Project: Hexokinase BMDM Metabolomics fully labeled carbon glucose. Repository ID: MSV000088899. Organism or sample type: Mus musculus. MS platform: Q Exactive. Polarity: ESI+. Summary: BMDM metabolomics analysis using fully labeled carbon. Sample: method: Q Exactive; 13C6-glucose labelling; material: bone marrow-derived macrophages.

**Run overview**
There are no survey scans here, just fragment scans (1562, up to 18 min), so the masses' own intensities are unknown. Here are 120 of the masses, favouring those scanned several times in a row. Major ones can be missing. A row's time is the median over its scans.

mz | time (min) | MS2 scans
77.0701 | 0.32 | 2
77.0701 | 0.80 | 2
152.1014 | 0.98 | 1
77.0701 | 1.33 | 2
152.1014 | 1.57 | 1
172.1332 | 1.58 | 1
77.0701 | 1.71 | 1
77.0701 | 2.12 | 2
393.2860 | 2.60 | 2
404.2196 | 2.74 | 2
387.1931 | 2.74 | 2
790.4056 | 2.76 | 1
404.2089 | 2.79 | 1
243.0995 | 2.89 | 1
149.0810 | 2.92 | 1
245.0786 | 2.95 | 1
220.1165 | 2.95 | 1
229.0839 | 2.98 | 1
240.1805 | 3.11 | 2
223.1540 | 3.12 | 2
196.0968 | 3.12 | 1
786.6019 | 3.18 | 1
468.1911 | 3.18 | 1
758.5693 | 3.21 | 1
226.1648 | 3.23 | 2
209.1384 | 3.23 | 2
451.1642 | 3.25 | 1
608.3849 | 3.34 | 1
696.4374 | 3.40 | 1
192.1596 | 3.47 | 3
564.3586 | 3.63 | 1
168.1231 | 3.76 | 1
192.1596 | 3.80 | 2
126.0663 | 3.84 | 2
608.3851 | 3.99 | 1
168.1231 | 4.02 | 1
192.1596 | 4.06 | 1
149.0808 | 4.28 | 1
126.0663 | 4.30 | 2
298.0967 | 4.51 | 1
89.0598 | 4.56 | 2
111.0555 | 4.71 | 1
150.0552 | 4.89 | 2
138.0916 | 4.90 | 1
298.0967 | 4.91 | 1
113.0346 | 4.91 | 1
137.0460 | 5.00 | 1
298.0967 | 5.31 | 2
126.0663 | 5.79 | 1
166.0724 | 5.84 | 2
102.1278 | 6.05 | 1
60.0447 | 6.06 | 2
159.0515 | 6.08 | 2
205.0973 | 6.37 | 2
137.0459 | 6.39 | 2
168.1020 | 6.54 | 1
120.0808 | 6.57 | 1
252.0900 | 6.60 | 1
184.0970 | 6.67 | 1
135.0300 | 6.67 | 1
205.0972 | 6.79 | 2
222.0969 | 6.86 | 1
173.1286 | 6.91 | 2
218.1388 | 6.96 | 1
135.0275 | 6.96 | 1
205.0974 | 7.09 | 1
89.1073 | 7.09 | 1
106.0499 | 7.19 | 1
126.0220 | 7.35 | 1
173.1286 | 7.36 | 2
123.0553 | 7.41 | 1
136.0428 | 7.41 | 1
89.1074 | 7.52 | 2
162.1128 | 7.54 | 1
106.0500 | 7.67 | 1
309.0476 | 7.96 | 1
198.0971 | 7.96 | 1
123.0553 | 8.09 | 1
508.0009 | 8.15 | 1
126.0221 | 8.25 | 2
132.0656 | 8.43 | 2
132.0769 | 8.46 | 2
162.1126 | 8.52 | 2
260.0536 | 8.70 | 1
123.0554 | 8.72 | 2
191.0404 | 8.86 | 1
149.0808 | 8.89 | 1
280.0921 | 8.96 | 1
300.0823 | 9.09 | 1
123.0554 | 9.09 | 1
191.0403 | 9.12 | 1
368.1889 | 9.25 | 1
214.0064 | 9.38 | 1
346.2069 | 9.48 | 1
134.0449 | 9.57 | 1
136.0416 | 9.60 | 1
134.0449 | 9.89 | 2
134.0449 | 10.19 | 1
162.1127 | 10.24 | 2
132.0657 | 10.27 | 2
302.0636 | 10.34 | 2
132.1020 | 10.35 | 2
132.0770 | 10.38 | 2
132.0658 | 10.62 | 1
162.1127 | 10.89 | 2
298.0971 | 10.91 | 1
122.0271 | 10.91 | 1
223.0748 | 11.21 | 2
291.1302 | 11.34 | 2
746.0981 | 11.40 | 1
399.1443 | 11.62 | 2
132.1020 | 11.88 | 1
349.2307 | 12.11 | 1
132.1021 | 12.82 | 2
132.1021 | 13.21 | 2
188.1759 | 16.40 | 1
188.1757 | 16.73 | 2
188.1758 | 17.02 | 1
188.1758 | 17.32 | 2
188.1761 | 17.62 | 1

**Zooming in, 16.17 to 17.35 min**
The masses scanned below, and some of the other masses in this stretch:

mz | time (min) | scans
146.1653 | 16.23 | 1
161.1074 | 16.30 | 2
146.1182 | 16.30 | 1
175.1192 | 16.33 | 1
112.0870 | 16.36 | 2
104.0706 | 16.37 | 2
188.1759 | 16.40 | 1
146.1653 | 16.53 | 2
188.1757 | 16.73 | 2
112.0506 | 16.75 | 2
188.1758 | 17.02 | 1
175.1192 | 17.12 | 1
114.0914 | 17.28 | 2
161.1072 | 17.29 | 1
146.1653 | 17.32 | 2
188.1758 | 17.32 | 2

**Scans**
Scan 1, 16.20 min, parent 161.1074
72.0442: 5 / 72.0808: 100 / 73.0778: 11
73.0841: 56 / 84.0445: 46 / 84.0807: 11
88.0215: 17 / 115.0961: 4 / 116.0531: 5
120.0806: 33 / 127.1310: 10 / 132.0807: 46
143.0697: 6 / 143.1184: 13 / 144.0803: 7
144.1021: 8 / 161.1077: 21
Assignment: Ion formula C10H13N2+; adduct and structure open. Estimated probability 0.98.
Peak formulas, by exact mass: 72.0808 = C4H10N+ (loss of C6H3N) | 84.0807 = C5H10N+ (loss of C5H3N) | 120.0806 = C8H10N+ (loss of C2H3N) | 132.0807 = C9H10N+ (loss of CH3N) | 144.0803 = C10H10N+ (loss of NH3) | 161.1077 = precursor

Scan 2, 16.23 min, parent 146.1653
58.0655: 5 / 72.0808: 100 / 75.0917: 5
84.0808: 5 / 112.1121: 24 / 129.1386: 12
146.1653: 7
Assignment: [M+H]+, C7H19N3, NCCCCNCCCN, spermidine [level 2] No standard was run, so an isomer is possible. Belongs to Organonitrogen compounds.
Peak formulas, by exact mass: 58.0655 = C3H8N+ (loss of C4H12N2) | 72.0808 = C4H10N+ (*CCCCN) | 75.0917 = C3H11N2+ (loss of C4H9N) | 129.1386 = C7H17N2+ (loss of NH3) | 146.1653 = precursor

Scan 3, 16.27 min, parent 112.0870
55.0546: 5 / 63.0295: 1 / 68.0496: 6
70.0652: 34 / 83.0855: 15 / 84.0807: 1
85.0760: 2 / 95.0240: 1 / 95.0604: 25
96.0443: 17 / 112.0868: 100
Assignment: Ion C5H10N3+, likely [M+H]+ of C5H9N3; structure open. Estimated probability 0.97.
Possible structures for C5H9N3 [M+H]+ (probability): 2,5-dihydropyrrole-1-carboximidamide, N=C(N)N1CC=CC1: 0.23 | 5-imino-3,4-dihydro-2H-pyridin-6-amine, N=C1CCCN=C1N: 0.13 | 6-methyl-4,5-dihydropyrimidin-2-amine, CC1=NC(N)=NCC1: 0.07 | none of these: 0.57
Peak formulas, by exact mass: 55.0546 = C4H7+ (loss of CH3N3) | 68.0496 = C4H6N+ (loss of CH4N2) | 70.0652 = C4H8N+ (loss of CH2N2) | 85.0760 = C4H9N2+ (loss of HCN) | 95.0604 = C5H7N2+ (loss of NH3) | 112.0868 = precursor

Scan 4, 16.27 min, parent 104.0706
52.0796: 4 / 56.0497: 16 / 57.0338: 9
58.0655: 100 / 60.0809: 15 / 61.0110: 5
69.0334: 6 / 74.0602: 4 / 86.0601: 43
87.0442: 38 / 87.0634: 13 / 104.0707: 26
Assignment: Ion formula C4H10NO2+; adduct and structure open. Estimated probability 1.00.
Peak formulas, by exact mass: 56.0497 = C3H6N+ (loss of CH4O2) | 57.0338 = C3H5O+ (loss of CH5NO) | 58.0655 = C3H8N+ (loss of CH2O2) | 60.0809 = C3H10N+ (loss of CO2) | 69.0334 = C4H5O+ (loss of H2O + NH3) | 86.0601 = C4H8NO+ (loss of H2O) | 87.0442 = C4H7O2+ (loss of NH3) | 104.0707 = precursor

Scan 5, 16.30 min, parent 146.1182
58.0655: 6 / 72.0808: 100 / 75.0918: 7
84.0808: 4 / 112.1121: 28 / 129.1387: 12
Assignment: Ion formula C7H16NO2+; adduct and structure open. Estimated probability 1.00.
Peak formulas, by exact mass: 58.0655 = C3H8N+ (loss of C4H8O2) | 72.0808 = C4H10N+ (loss of C3H6O2)

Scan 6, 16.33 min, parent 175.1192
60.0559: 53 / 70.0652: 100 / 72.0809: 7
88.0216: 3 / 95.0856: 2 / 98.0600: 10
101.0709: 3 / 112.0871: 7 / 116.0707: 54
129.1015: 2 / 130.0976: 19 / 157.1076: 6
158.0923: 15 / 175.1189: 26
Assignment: C6H14N4O2, seen as [M+H]+. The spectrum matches Arginine, N=C(N)NCCCC(N)C(=O)O (MSI level 2).
Peak formulas, by exact mass: 70.0652 = C4H8N+ | 72.0809 = C4H10N+ | 112.0871 = C5H10N3+ (loss of CH5NO2) | 116.0707 = C5H10NO2+ (*CCCC(N)C(=O)O) | 130.0976 = C5H12N3O+ (loss of CH3NO) | 157.1076 = C6H13N4O+ (loss of H2O) | 158.0923 = C6H12N3O2+ (loss of NH3) | 175.1189 = precursor

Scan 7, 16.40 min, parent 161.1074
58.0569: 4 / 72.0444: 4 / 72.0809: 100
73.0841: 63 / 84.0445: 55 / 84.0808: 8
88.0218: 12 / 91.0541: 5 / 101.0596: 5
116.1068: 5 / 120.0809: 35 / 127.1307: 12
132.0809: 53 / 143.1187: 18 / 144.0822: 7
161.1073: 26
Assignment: Ion formula C10H13N2+; adduct and structure open. Estimated probability 0.98.
Peak formulas, by exact mass: 72.0809 = C4H10N+ (loss of C6H3N) | 84.0808 = C5H10N+ (loss of C5H3N) | 91.0541 = C7H7+ (loss of C3H6N2) | 120.0809 = C8H10N+ (loss of C2H3N) | 132.0809 = C9H10N+ (loss of CH3N) | 161.1073 = precursor

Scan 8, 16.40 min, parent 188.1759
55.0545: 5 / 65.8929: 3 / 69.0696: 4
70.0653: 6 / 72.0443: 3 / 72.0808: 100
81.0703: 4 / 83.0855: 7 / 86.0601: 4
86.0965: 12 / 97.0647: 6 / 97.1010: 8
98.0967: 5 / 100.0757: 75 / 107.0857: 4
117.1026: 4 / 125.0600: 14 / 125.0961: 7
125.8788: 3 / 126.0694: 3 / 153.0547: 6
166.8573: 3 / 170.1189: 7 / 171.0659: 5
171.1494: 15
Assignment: Formula C9H21N3O, ion [M+H]+. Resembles N1-Acetylspermidine (CC(=O)NCCCNCCCCN) but not peak for peak; possibly an isomer.
Peak formulas, by exact mass: 55.0545 = C4H7+ | 69.0696 = C5H9+ | 70.0653 = C4H8N+ | 72.0443 = C3H6NO+ | 72.0808 = C4H10N+ | 86.0601 = C4H8NO+ | 86.0965 = C5H12N+ | 98.0967 = C6H12N+ (loss of C3H10N2O) | 100.0757 = C5H10NO+ (loss of C4H12N2) | 117.1026 = C5H13N2O+ (loss of C4H9N) | 171.1494 = C9H19N2O+ (loss of NH3)

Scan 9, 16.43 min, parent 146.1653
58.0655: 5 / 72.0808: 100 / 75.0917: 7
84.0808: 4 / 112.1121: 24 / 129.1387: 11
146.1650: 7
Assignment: C7H19N3, seen as [M+H]+. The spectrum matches spermidine, NCCCCNCCCN (MSI level 2). A positional isomer or stereoisomer could give the same spectrum.
Peak formulas, by exact mass: 58.0655 = C3H8N+ (loss of C4H12N2) | 72.0808 = C4H10N+ (*CCCCN) | 75.0917 = C3H11N2+ (loss of C4H9N) | 129.1387 = C7H17N2+ (loss of NH3) | 146.1650 = precursor

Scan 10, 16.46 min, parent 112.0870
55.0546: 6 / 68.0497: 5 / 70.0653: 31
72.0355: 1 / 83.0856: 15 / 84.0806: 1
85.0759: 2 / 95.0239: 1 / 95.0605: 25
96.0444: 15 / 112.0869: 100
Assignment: Ion C5H10N3+, likely [M+H]+ of C5H9N3; structure open. Estimated probability 0.97.
Possible structures for C5H9N3 [M+H]+ (probability): 2,5-dihydropyrrole-1-carboximidamide, N=C(N)N1CC=CC1: 0.23 | 5-imino-3,4-dihydro-2H-pyridin-6-amine, N=C1CCCN=C1N: 0.13 | 6-methyl-4,5-dihydropyrimidin-2-amine, CC1=NC(N)=NCC1: 0.07 | none of these: 0.57
Peak formulas, by exact mass: 55.0546 = C4H7+ (loss of CH3N3) | 68.0497 = C4H6N+ (loss of CH4N2) | 70.0653 = C4H8N+ (loss of CH2N2) | 85.0759 = C4H9N2+ (loss of HCN) | 95.0605 = C5H7N2+ (loss of NH3) | 112.0869 = precursor

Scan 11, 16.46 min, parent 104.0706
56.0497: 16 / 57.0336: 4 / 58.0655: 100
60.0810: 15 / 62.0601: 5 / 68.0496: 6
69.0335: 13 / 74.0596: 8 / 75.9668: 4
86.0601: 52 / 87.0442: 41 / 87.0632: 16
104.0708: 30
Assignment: Ion formula C4H10NO2+; adduct and structure open. Estimated probability 1.00.
Peak formulas, by exact mass: 56.0497 = C3H6N+ (loss of CH4O2) | 57.0336 = C3H5O+ (loss of CH5NO) | 58.0655 = C3H8N+ (loss of CH2O2) | 60.0810 = C3H10N+ (loss of CO2) | 62.0601 = C2H8NO+ (loss of C2H2O) | 68.0496 = C4H6N+ (loss of 2 H2O) | 69.0335 = C4H5O+ (loss of H2O + NH3) | 74.0596 = C3H8NO+ (loss of CH2O) | 86.0601 = C4H8NO+ (loss of H2O) | 87.0442 = C4H7O2+ (loss of NH3) | 104.0708 = precursor

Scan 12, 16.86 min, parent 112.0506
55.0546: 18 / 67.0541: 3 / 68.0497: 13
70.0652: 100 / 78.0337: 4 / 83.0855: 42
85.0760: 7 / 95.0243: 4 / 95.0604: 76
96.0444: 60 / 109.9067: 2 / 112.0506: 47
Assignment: Ion C4H6N3O+, likely [M+H]+ of C4H5N3O; structure open.

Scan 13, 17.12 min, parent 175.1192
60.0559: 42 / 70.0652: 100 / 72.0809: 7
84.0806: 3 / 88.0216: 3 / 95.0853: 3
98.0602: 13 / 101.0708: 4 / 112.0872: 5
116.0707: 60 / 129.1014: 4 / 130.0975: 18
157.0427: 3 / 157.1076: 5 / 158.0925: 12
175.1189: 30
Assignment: Arginine, C6H14N4O2, [M+H]+, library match (level 2). SMILES C(=N)(N)NCCCC(N)C(=O)O.
Peak formulas, by exact mass: 70.0652 = C4H8N+ | 72.0809 = C4H10N+ | 98.0602 = C5H8NO+ (loss of CH7N3O) | 112.0872 = C5H10N3+ (loss of CH5NO2) | 116.0707 = C5H10NO2+ (*CCCC(N)C(=O)O) | 130.0975 = C5H12N3O+ (loss of CH3NO) | 157.1076 = C6H13N4O+ (loss of H2O) | 158.0925 = C6H12N3O2+ (loss of NH3) | 175.1189 = precursor

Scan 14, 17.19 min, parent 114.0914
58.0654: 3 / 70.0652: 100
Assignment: Ion C6H12NO+, likely [M+H]+ of C6H11NO; structure open. Estimated probability 0.98.
Possible structures for C6H11NO [M+H]+ (probability): 2,4,5-trimethyl-2,5-dihydro-1,3-oxazole, CC1=NC(C)OC1C: 0.14 | none of these: 0.86
Peak formulas, by exact mass: 70.0652 = C4H8N+ (loss of C2H4O)

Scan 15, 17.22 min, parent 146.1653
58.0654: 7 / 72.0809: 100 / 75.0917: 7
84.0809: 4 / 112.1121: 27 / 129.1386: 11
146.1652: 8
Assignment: Level 2: spermidine | C7H19N3 | [M+H]+ | NCCCCNCCCN No standard was run, so an isomer is possible. Compound class: Organonitrogen compounds.
Peak formulas, by exact mass: 58.0654 = C3H8N+ (loss of C4H12N2) | 72.0809 = C4H10N+ (*CCCCN) | 75.0917 = C3H11N2+ (loss of C4H9N) | 129.1386 = C7H17N2+ (loss of NH3) | 146.1652 = precursor

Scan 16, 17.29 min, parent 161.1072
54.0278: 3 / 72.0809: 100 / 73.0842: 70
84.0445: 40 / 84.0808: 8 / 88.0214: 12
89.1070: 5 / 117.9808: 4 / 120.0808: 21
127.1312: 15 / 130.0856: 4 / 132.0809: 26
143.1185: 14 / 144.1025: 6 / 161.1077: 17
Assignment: Ion C10H13N2+, likely [M+H]+ of C10H12N2; structure open.

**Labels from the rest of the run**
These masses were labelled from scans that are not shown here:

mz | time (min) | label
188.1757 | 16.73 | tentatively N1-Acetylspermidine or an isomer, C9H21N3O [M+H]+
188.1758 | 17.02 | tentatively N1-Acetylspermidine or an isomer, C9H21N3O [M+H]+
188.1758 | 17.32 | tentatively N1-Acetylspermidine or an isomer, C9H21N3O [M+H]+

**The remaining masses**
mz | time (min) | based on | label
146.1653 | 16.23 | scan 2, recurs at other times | putatively spermidine, C7H19N3 [M+H]+ (perhaps background, or a peak's tail)
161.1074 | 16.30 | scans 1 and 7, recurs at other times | C10H13N2+ (perhaps background, or a peak's tail)
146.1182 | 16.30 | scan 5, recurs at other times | C7H16NO2+ (perhaps background, or a peak's tail)
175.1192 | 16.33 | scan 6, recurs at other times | putatively Arginine, C6H14N4O2 [M+H]+ (perhaps background, or a peak's tail)
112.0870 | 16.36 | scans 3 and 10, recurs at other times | probably C5H9N3 [M+H]+ (perhaps background, or a peak's tail)
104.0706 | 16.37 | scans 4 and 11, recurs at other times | C4H10NO2+ (perhaps background, or a peak's tail)
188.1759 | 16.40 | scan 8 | tentatively N1-Acetylspermidine or an isomer, C9H21N3O [M+H]+
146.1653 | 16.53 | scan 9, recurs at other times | putatively spermidine, C7H19N3 [M+H]+ (perhaps background, or a peak's tail)
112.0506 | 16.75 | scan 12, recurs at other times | probably C4H5N3O [M+H]+ (perhaps background, or a peak's tail)
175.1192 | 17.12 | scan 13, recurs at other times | putatively Arginine, C6H14N4O2 [M+H]+ (perhaps background, or a peak's tail)
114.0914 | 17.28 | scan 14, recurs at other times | probably C6H11NO [M+H]+ (perhaps background, or a peak's tail)
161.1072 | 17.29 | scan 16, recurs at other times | probably C10H12N2 [M+H]+ (perhaps background, or a peak's tail)
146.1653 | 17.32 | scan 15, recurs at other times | putatively spermidine, C7H19N3 [M+H]+ (perhaps background, or a peak's tail)